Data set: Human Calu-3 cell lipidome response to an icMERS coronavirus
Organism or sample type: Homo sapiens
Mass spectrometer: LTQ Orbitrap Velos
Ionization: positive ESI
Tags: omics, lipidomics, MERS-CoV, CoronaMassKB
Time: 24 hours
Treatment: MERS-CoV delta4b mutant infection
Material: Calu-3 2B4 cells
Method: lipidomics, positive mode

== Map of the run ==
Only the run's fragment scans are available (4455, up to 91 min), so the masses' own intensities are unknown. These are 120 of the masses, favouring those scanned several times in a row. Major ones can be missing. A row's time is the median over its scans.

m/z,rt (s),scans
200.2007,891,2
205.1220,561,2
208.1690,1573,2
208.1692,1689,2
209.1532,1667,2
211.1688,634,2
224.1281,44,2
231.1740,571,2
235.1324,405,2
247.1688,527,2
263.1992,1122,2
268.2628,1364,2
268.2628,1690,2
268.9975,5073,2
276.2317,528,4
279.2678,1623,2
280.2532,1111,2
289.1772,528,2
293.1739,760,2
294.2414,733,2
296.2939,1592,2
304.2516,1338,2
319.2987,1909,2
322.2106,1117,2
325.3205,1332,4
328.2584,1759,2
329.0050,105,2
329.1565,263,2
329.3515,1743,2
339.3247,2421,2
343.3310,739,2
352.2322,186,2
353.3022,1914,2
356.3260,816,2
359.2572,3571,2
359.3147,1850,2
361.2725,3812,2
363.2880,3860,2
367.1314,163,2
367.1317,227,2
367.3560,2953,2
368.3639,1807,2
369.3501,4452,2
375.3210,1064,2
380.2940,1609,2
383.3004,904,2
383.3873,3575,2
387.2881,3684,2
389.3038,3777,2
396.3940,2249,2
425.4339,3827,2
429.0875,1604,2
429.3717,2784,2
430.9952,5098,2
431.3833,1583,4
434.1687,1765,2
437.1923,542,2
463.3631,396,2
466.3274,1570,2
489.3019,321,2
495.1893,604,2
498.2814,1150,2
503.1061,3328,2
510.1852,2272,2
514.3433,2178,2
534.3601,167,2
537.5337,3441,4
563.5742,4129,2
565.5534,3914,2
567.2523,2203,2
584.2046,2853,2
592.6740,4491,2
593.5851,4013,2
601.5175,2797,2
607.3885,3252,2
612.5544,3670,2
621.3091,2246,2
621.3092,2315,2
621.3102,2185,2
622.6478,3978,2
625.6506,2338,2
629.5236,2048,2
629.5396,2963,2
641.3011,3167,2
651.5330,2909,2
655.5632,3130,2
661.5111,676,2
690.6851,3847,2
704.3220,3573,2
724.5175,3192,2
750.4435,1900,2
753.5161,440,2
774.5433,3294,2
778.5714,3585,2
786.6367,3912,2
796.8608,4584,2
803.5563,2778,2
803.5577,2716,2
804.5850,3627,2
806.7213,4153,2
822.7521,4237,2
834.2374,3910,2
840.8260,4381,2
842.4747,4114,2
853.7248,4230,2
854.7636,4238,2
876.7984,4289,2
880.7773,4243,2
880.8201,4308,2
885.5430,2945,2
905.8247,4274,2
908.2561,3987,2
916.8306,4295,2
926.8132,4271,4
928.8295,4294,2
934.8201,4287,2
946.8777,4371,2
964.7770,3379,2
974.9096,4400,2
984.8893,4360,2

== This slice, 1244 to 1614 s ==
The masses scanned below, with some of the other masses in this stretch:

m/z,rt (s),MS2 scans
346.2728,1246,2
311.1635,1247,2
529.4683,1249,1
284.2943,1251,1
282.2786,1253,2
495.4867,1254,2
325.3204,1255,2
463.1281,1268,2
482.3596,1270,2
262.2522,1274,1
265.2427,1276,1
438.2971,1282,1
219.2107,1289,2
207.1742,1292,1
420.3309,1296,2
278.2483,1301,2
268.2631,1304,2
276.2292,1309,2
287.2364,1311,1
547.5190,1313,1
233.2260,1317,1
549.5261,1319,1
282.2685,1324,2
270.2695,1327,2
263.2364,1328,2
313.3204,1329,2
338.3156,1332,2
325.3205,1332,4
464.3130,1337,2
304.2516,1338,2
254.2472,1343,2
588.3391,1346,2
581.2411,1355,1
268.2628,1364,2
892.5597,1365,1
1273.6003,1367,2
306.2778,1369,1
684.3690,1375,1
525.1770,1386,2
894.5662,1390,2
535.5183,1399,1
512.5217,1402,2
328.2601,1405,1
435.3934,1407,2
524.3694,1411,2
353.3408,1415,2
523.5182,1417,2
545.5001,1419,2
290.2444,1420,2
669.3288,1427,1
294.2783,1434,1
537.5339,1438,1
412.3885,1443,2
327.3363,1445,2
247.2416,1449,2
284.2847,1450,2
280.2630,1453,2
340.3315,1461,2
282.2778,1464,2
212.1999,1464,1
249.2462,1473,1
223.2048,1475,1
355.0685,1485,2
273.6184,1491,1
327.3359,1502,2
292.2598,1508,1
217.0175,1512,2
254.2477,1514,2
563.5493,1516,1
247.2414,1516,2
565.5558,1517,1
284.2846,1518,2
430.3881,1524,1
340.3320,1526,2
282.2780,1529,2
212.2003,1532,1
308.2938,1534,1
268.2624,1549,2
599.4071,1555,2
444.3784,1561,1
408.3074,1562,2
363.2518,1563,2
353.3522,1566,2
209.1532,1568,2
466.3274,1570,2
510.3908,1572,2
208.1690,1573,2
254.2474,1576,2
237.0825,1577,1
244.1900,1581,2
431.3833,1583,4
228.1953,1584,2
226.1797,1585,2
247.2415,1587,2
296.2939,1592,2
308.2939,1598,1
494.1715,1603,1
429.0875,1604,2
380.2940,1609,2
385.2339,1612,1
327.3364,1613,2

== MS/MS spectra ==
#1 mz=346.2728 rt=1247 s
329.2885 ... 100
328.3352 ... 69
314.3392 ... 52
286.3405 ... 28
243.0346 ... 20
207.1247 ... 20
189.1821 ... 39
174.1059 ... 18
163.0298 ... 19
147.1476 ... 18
Tentative composition C22H36NO2+. This scan alone may not settle the call.

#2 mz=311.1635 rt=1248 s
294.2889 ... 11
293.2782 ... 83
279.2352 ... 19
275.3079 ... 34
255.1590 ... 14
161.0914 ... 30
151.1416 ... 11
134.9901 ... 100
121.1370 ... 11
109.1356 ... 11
Composition C20H23O3+; not identified further. This scan alone may not settle the call. Some main peaks are unassigned, so the spectrum may be mixed.

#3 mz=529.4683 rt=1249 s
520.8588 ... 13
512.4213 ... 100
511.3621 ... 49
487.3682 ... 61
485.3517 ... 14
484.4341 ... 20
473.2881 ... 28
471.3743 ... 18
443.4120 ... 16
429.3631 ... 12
Composition C32H62N2NaO2+; not identified further. Another ion of the same compound would help confirm this. Some main peaks are unassigned, so the spectrum may be mixed.

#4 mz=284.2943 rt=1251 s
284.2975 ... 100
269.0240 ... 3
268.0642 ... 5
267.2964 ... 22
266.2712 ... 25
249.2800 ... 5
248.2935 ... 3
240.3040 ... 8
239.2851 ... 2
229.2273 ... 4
Neutral losses: CO2 to 240.3040. Formula: undetermined. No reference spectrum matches.

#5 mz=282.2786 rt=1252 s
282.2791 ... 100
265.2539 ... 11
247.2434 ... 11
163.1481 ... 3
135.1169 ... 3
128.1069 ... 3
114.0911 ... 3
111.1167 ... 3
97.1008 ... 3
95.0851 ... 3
Composition C18H36NO+; not identified further.
Peak formulas, by exact mass: 95.0851 = C7H11+ | 97.1008 = C7H13+ | 111.1167 = C8H15+ | 114.0911 = C6H12NO+ | 128.1069 = C7H14NO+ | 135.1169 = C10H15+ | 282.2791 = C18H36NO+ (precursor)

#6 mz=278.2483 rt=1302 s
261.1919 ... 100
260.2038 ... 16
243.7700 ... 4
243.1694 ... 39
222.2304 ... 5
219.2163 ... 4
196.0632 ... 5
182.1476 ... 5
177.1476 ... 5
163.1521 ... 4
Composition C18H32NO+; not identified further. This scan alone may not settle the call. Some main peaks are unassigned, so the spectrum may be mixed.

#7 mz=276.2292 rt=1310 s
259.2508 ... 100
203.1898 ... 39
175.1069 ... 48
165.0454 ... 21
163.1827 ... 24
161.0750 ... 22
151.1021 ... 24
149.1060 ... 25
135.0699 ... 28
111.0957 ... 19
Composition C16H31NNaO+; not identified further. Another ion of the same compound would help confirm this. Some main peaks are unassigned, so the spectrum may be mixed.

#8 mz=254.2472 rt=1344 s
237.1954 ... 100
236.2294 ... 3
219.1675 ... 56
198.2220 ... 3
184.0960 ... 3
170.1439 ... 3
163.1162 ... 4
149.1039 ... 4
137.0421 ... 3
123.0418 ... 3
Composition C16H32NO+; not identified further. This scan alone may not settle the call. Some main peaks are unassigned, so the spectrum may be mixed.

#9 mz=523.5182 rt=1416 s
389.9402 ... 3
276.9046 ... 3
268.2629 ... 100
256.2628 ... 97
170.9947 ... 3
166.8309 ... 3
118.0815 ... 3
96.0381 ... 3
Tentatively N-[(hexadecanoylamino)methyl]hexadecanamide, CCCCCCCCCCCCCCCC(=O)NCNC(=O)CCCCCCCCCCCCCCC or a related isomer (C33H66N2O2, [M+H]+).
Peak formulas, by exact mass: 256.2628 = C16H34NO+ | 268.2629 = C17H34NO+

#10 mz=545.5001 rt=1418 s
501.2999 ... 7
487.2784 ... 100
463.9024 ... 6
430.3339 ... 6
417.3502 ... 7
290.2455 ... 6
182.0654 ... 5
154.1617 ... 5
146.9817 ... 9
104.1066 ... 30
Comes out with scan 9, and together they fit one molecule, C33H66N2O2, as [M+H]+ there and [M+Na]+ here. So this ion is probably C33H66N2NaO2+.

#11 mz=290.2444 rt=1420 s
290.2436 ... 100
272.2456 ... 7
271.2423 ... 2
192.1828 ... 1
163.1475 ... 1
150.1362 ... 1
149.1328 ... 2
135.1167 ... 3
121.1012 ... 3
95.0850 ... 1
By mass alone: 95.0850 C7H11+. Formula: undetermined. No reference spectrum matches.

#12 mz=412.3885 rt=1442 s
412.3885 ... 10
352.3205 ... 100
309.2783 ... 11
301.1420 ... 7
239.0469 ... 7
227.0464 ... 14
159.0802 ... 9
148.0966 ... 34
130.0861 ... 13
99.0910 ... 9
By mass alone: 148.0966 C6H14NO3+, 130.0861 C6H12NO2+, 99.0910 C5H11N2+. Formula: undetermined. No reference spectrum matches.

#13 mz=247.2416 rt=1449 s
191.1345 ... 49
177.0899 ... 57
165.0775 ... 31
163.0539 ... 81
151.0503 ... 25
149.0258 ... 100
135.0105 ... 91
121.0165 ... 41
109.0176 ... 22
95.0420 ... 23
Composition C18H31+; not identified further. This scan alone may not settle the call. Some main peaks are unassigned, so the spectrum may be mixed.

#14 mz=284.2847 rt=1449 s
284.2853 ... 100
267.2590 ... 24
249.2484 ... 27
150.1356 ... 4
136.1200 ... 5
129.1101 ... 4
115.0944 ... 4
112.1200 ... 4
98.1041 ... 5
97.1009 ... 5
Neutral losses: NH3 to 267.2590, H2O + NH3 to 249.2484. Formula: undetermined. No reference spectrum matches.

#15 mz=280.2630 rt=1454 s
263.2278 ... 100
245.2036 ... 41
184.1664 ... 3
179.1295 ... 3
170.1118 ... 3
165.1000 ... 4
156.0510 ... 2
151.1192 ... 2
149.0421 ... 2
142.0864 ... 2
Composition C18H34NO+; not identified further. This scan alone may not settle the call. Some main peaks are unassigned, so the spectrum may be mixed.

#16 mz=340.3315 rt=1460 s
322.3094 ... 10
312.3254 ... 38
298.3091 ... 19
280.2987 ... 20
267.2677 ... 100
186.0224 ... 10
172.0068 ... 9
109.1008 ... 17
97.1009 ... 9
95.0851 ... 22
Formula candidates: C20H42N3O+, score 0.52. If right, neutral C20H41N3O, [M+H]+. Assuming C20H42N3O+: peaks explained: 298.3091 C19H40NO+, 280.2987 C19H38N+, 267.2677 C18H35O+, 109.1008 C8H13+, 97.1009 C7H13+, 95.0851 C7H11+. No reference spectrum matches.

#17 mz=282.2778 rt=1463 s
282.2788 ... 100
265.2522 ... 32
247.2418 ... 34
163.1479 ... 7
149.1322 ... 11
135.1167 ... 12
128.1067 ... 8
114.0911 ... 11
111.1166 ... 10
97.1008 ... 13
Tentatively the lipid FA 18:1 amide (C18H35NO, [M+H]+).
Peak formulas, by exact mass: 97.1008 = C7H13+ | 111.1166 = C8H15+ | 114.0911 = C6H12NO+ | 128.1067 = C7H14NO+ | 135.1167 = C10H15+ | 149.1322 = C11H17+ | 247.2418 = C18H31+ loss of H2O + NH3 | 265.2522 = C18H33O+ loss of NH3 | 282.2788 = C18H36NO+ (precursor)

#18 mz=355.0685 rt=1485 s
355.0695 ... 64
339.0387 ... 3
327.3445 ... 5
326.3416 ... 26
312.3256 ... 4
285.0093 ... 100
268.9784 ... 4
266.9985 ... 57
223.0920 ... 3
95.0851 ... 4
Reads as siloxane background ion.

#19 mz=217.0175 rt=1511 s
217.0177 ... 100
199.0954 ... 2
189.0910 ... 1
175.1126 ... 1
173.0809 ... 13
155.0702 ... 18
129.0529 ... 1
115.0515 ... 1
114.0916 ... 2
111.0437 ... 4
By mass alone: 111.0437 C6H7O2+. Formula: undetermined. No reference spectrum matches.

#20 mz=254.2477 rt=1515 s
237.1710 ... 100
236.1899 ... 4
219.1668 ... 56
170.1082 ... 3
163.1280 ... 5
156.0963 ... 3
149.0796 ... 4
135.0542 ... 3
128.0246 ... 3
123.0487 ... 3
Composition C16H32NO+; not identified further. This scan alone may not settle the call. Some main peaks are unassigned, so the spectrum may be mixed.

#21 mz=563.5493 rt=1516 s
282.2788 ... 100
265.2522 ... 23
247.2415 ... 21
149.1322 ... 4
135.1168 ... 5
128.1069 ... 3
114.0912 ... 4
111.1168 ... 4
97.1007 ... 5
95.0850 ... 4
Composition C36H71N2O2+; not identified further. Class: Fatty Acyls.
Peak formulas, by exact mass: 95.0850 = C7H11+ | 97.1007 = C7H13+ | 135.1168 = C10H15+ | 149.1322 = C11H17+ | 247.2415 = C18H31+ | 265.2522 = C18H33O+ | 282.2788 = C18H36NO+

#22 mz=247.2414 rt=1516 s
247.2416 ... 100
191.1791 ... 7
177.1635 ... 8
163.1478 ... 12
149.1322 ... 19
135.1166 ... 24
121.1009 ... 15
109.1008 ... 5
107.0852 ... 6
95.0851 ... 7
Composition C18H31+; not identified further.
Peak formulas, by exact mass: 95.0851 = C7H11+ | 107.0852 = C8H11+ | 109.1008 = C8H13+ | 121.1009 = C9H13+ | 135.1166 = C10H15+ | 149.1322 = C11H17+ loss of C7H14 | 163.1478 = C12H19+ loss of C6H12 | 177.1635 = C13H21+ loss of C5H10 | 191.1791 = C14H23+ loss of C4H8 | 247.2416 = C18H31+ (precursor)

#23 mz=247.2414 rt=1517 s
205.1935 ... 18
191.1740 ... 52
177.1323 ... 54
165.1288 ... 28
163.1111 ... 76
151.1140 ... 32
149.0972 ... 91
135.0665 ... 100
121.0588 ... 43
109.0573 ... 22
Composition C18H31+; not identified further. This scan alone may not settle the call. Some main peaks are unassigned, so the spectrum may be mixed.

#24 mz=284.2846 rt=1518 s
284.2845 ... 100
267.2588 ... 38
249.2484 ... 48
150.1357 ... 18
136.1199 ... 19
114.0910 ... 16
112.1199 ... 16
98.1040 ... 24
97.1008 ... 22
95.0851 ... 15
Neutral losses: NH3 to 267.2588, H2O + NH3 to 249.2484. Formula: undetermined. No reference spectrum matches.

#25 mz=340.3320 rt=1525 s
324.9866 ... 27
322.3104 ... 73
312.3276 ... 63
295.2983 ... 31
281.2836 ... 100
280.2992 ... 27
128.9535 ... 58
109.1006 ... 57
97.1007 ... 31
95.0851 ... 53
By mass alone: 109.1006 C8H13+, 97.1007 C7H13+, 95.0851 C7H11+. Formula: undetermined. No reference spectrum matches.

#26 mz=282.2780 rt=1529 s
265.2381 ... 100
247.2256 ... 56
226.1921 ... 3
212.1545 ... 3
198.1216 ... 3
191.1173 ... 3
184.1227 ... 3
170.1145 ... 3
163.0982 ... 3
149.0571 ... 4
Tentative composition C18H36NO+. This scan alone may not settle the call.

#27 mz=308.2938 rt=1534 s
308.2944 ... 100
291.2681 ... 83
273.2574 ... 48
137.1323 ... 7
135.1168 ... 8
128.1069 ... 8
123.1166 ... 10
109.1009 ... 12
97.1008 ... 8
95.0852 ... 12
Composition C20H38NO+; not identified further.
Peak formulas, by exact mass: 95.0852 = C7H11+ | 97.1008 = C7H13+ | 109.1009 = C8H13+ | 123.1166 = C9H15+ | 128.1069 = C7H14NO+ | 135.1168 = C10H15+ | 137.1323 = C10H17+ | 273.2574 = C20H33+ loss of H2O + NH3 | 291.2681 = C20H35O+ loss of NH3 | 308.2944 = C20H38NO+ (precursor)

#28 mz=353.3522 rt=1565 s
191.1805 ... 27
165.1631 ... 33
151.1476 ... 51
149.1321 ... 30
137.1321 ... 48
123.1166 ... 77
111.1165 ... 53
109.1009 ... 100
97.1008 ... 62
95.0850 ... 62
Tentative composition C22H45N2O+. This scan alone may not settle the call.
Peak formulas, by exact mass: 95.0850 = C7H11+ | 97.1008 = C7H13+ | 109.1009 = C8H13+ | 111.1165 = C8H15+ | 123.1166 = C9H15+ | 137.1321 = C10H17+ | 149.1321 = C11H17+ | 151.1476 = C11H19+ | 165.1631 = C12H21+

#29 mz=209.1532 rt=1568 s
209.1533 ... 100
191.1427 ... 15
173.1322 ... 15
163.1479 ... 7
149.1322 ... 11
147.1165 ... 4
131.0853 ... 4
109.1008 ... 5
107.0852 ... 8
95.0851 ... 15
Composition C13H21O2+; not identified further.
Peak formulas, by exact mass: 95.0851 = C7H11+ | 107.0852 = C8H11+ | 109.1008 = C8H13+ | 131.0853 = C10H11+ | 147.1165 = C11H15+ loss of C2H6O2 | 149.1322 = C11H17+ loss of C2H4O2 | 163.1479 = C12H19+ loss of CH2O2 | 173.1322 = C13H17+ loss of 2 H2O | 191.1427 = C13H19O+ loss of H2O | 209.1533 = C13H21O2+ (precursor)

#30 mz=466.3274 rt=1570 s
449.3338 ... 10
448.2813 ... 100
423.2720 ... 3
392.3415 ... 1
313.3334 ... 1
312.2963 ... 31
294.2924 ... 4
Composition C23H49NO6P+; not identified further. This scan alone may not settle the call. Some main peaks are unassigned, so the spectrum may be mixed.

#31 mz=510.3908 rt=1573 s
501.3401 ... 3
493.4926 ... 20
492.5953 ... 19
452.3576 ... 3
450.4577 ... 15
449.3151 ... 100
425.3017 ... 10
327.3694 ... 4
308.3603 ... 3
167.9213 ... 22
Composition C26H57NO6P+; not identified further. This scan alone may not settle the call. Some main peaks are unassigned, so the spectrum may be mixed.

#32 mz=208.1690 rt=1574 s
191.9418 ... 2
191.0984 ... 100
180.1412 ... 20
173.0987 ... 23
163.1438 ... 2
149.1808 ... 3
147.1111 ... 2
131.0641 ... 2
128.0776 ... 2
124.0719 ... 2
Composition C13H22NO+; not identified further. This scan alone may not settle the call. Some main peaks are unassigned, so the spectrum may be mixed.

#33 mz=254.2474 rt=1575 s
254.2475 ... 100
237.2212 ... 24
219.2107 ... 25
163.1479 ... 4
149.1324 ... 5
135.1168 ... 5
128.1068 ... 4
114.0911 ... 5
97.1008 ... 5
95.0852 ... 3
Tentatively the lipid FA 16:1 amide (C16H31NO, [M+H]+).
Peak formulas, by exact mass: 95.0852 = C7H11+ | 97.1008 = C7H13+ | 114.0911 = C6H12NO+ | 128.1068 = C7H14NO+ | 135.1168 = C10H15+ | 219.2107 = C16H27+ loss of H2O + NH3 | 237.2212 = C16H29O+ loss of NH3 | 254.2475 = C16H32NO+ (precursor)

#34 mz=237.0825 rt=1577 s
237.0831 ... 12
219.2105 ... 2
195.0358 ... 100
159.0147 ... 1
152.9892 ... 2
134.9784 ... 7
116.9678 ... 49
Reads as inorganic or metal-containing ion.

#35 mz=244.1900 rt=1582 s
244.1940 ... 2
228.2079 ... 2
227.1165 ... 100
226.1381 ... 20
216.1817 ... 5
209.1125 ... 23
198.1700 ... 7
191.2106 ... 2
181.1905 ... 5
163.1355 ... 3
Tentative composition C13H26NO3+. This scan alone may not settle the call. Some main peaks are unassigned, so the spectrum may be mixed.

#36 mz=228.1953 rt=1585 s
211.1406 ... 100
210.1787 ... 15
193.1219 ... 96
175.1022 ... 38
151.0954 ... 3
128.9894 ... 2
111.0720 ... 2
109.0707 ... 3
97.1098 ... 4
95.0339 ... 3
Composition C13H26NO2+; not identified further. This scan alone may not settle the call. Some main peaks are unassigned, so the spectrum may be mixed.

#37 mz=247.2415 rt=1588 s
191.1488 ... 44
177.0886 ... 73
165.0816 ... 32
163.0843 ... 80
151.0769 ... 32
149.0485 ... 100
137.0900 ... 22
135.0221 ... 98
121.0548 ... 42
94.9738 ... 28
Composition C18H31+; not identified further. This scan alone may not settle the call. Some main peaks are unassigned, so the spectrum may be mixed.

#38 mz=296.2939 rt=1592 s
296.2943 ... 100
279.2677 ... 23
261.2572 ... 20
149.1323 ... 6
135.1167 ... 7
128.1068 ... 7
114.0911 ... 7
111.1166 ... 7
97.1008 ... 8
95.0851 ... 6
Ion C19H38NO+, likely [M+H]+ of C19H37NO; structure open.
Peak formulas, by exact mass: 95.0851 = C7H11+ | 97.1008 = C7H13+ | 111.1166 = C8H15+ | 114.0911 = C6H12NO+ | 128.1068 = C7H14NO+ | 135.1167 = C10H15+ | 149.1323 = C11H17+ | 261.2572 = C19H33+ loss of H2O + NH3 | 279.2677 = C19H35O+ loss of NH3 | 296.2943 = C19H38NO+ (precursor)

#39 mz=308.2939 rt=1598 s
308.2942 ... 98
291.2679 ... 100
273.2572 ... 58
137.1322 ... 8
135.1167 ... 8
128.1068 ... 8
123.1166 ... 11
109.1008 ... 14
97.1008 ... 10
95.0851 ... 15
Composition C20H38NO+; not identified further.
Peak formulas, by exact mass: 95.0851 = C7H11+ | 97.1008 = C7H13+ | 109.1008 = C8H13+ | 123.1166 = C9H15+ | 128.1068 = C7H14NO+ | 135.1167 = C10H15+ | 137.1322 = C10H17+ | 273.2572 = C20H33+ loss of H2O + NH3 | 291.2679 = C20H35O+ loss of NH3 | 308.2942 = C20H38NO+ (precursor)

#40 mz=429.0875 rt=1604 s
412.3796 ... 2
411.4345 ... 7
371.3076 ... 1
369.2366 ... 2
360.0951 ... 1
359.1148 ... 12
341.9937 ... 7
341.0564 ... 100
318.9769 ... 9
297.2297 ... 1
Reads as siloxane background ion. This scan alone may not settle the call.

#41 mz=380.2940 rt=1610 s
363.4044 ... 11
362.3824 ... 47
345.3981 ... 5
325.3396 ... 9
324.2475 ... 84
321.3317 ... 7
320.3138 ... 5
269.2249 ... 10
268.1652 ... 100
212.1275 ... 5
Composition C26H38NO+; not identified further. This scan alone may not settle the call.

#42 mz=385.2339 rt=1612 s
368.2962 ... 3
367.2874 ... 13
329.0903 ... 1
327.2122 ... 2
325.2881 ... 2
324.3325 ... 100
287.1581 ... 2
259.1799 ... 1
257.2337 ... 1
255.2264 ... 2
Tentative composition C22H34NaO4+. This scan alone may not settle the call.

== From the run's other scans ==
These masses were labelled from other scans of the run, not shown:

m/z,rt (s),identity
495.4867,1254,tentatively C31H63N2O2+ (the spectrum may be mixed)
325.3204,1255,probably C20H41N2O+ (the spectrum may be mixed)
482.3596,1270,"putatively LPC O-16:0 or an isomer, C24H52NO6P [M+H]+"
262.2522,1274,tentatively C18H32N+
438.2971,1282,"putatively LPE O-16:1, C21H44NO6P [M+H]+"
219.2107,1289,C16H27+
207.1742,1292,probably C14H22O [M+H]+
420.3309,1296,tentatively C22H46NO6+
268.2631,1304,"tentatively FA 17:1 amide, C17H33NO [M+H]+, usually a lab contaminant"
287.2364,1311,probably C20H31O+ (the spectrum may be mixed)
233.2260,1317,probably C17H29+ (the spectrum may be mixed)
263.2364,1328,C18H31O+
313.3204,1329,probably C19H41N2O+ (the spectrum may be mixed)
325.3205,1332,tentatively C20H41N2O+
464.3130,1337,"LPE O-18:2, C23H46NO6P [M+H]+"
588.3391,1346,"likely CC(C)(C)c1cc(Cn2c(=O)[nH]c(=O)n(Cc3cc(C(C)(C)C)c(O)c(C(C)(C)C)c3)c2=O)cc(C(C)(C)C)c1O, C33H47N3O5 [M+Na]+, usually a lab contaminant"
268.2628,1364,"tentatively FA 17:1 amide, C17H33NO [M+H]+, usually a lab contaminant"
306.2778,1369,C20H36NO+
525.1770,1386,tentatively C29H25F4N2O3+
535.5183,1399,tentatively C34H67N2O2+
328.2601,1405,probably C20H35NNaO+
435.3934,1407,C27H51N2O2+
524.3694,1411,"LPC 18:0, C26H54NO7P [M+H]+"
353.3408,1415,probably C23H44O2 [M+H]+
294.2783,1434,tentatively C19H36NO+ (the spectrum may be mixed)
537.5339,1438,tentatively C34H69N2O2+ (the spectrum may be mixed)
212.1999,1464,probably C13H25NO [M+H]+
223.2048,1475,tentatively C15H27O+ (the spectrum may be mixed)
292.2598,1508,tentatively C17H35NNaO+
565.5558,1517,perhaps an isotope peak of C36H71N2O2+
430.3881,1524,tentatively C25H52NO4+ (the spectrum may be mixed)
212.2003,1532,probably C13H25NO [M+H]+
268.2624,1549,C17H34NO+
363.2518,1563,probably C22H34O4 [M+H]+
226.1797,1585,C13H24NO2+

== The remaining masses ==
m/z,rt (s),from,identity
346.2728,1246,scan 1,tentatively C22H36NO2+
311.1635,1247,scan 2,probably C20H23O3+ (the spectrum may be mixed)
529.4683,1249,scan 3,probably C32H62N2NaO2+ (the spectrum may be mixed)
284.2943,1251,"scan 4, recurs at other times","unknown (perhaps background, or a peak's tail)"
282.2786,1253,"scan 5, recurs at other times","C18H36NO+ (perhaps background, or a peak's tail)"
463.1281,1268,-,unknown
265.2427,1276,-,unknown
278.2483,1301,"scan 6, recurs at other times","probably C18H32NO+ (the spectrum may be mixed) (perhaps background, or a peak's tail)"
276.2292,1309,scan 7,probably C16H31NNaO+ (the spectrum may be mixed)
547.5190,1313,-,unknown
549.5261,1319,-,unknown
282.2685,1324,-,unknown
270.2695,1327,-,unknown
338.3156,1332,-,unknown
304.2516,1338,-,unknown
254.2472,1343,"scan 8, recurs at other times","probably C16H32NO+ (the spectrum may be mixed) (perhaps background, or a peak's tail)"
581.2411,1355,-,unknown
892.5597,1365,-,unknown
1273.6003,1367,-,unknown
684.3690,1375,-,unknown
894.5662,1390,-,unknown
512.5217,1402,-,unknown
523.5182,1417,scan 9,"tentatively N-[(hexadecanoylamino)methyl]hexadecanamide or an isomer, C33H66N2O2 [M+H]+, usually a lab contaminant"
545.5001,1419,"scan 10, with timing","probably [M+Na]+ of the molecule that gives 523.5182 (tentatively N-[(hexadecanoylamino)methyl]hexadecanamide or an isomer), usually a lab contaminant"
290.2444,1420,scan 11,unknown
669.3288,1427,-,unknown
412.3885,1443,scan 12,unknown
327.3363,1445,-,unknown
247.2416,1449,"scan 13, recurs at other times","probably C18H31+ (the spectrum may be mixed) (perhaps background, or a peak's tail)"
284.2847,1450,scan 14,unknown
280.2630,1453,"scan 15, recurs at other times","probably C18H34NO+ (the spectrum may be mixed) (perhaps background, or a peak's tail)"
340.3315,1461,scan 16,unknown
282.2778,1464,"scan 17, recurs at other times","tentatively FA 18:1 amide, C18H35NO [M+H]+, usually a lab contaminant (perhaps background, or a peak's tail)"
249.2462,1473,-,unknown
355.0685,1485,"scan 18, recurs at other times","probably a siloxane background ion (perhaps background, or a peak's tail)"
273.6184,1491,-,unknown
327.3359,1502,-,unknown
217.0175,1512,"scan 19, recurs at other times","unknown (perhaps background, or a peak's tail)"
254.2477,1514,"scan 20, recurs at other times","probably C16H32NO+ (the spectrum may be mixed) (perhaps background, or a peak's tail)"
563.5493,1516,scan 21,C36H71N2O2+
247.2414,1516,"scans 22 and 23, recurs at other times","C18H31+ (perhaps background, or a peak's tail)"
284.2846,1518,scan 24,unknown
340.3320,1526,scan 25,unknown
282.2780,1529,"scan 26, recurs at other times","tentatively C18H36NO+ (perhaps background, or a peak's tail)"
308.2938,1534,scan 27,C20H38NO+
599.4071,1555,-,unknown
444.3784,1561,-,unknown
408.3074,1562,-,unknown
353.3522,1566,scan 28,tentatively C22H45N2O+
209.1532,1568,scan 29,C13H21O2+
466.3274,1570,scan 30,probably C23H49NO6P+ (the spectrum may be mixed)
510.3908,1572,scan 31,probably C26H57NO6P+ (the spectrum may be mixed)
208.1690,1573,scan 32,probably C13H22NO+ (the spectrum may be mixed)
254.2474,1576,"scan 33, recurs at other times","tentatively FA 16:1 amide, C16H31NO [M+H]+ (perhaps background, or a peak's tail)"
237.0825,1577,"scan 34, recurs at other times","probably an inorganic or metal-containing ion (perhaps background, or a peak's tail)"
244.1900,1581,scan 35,tentatively C13H26NO3+ (the spectrum may be mixed)
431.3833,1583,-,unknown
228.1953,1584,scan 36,probably C13H26NO2+ (the spectrum may be mixed)
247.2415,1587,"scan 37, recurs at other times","probably C18H31+ (the spectrum may be mixed) (perhaps background, or a peak's tail)"
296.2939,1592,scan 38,probably C19H37NO [M+H]+
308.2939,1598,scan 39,C20H38NO+
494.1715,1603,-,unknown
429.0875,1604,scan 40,probably a siloxane background ion
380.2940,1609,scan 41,probably C26H38NO+
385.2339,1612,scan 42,tentatively C22H34NaO4+
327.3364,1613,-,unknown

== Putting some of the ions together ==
- At 1417 s, 2 masses probably come from one molecule, tentatively N-[(hexadecanoylamino)methyl]hexadecanamide or an isomer (C33H66N2O2), usually a lab contaminant: 523.5182 [M+H]+ and 545.5001 [M+Na]+.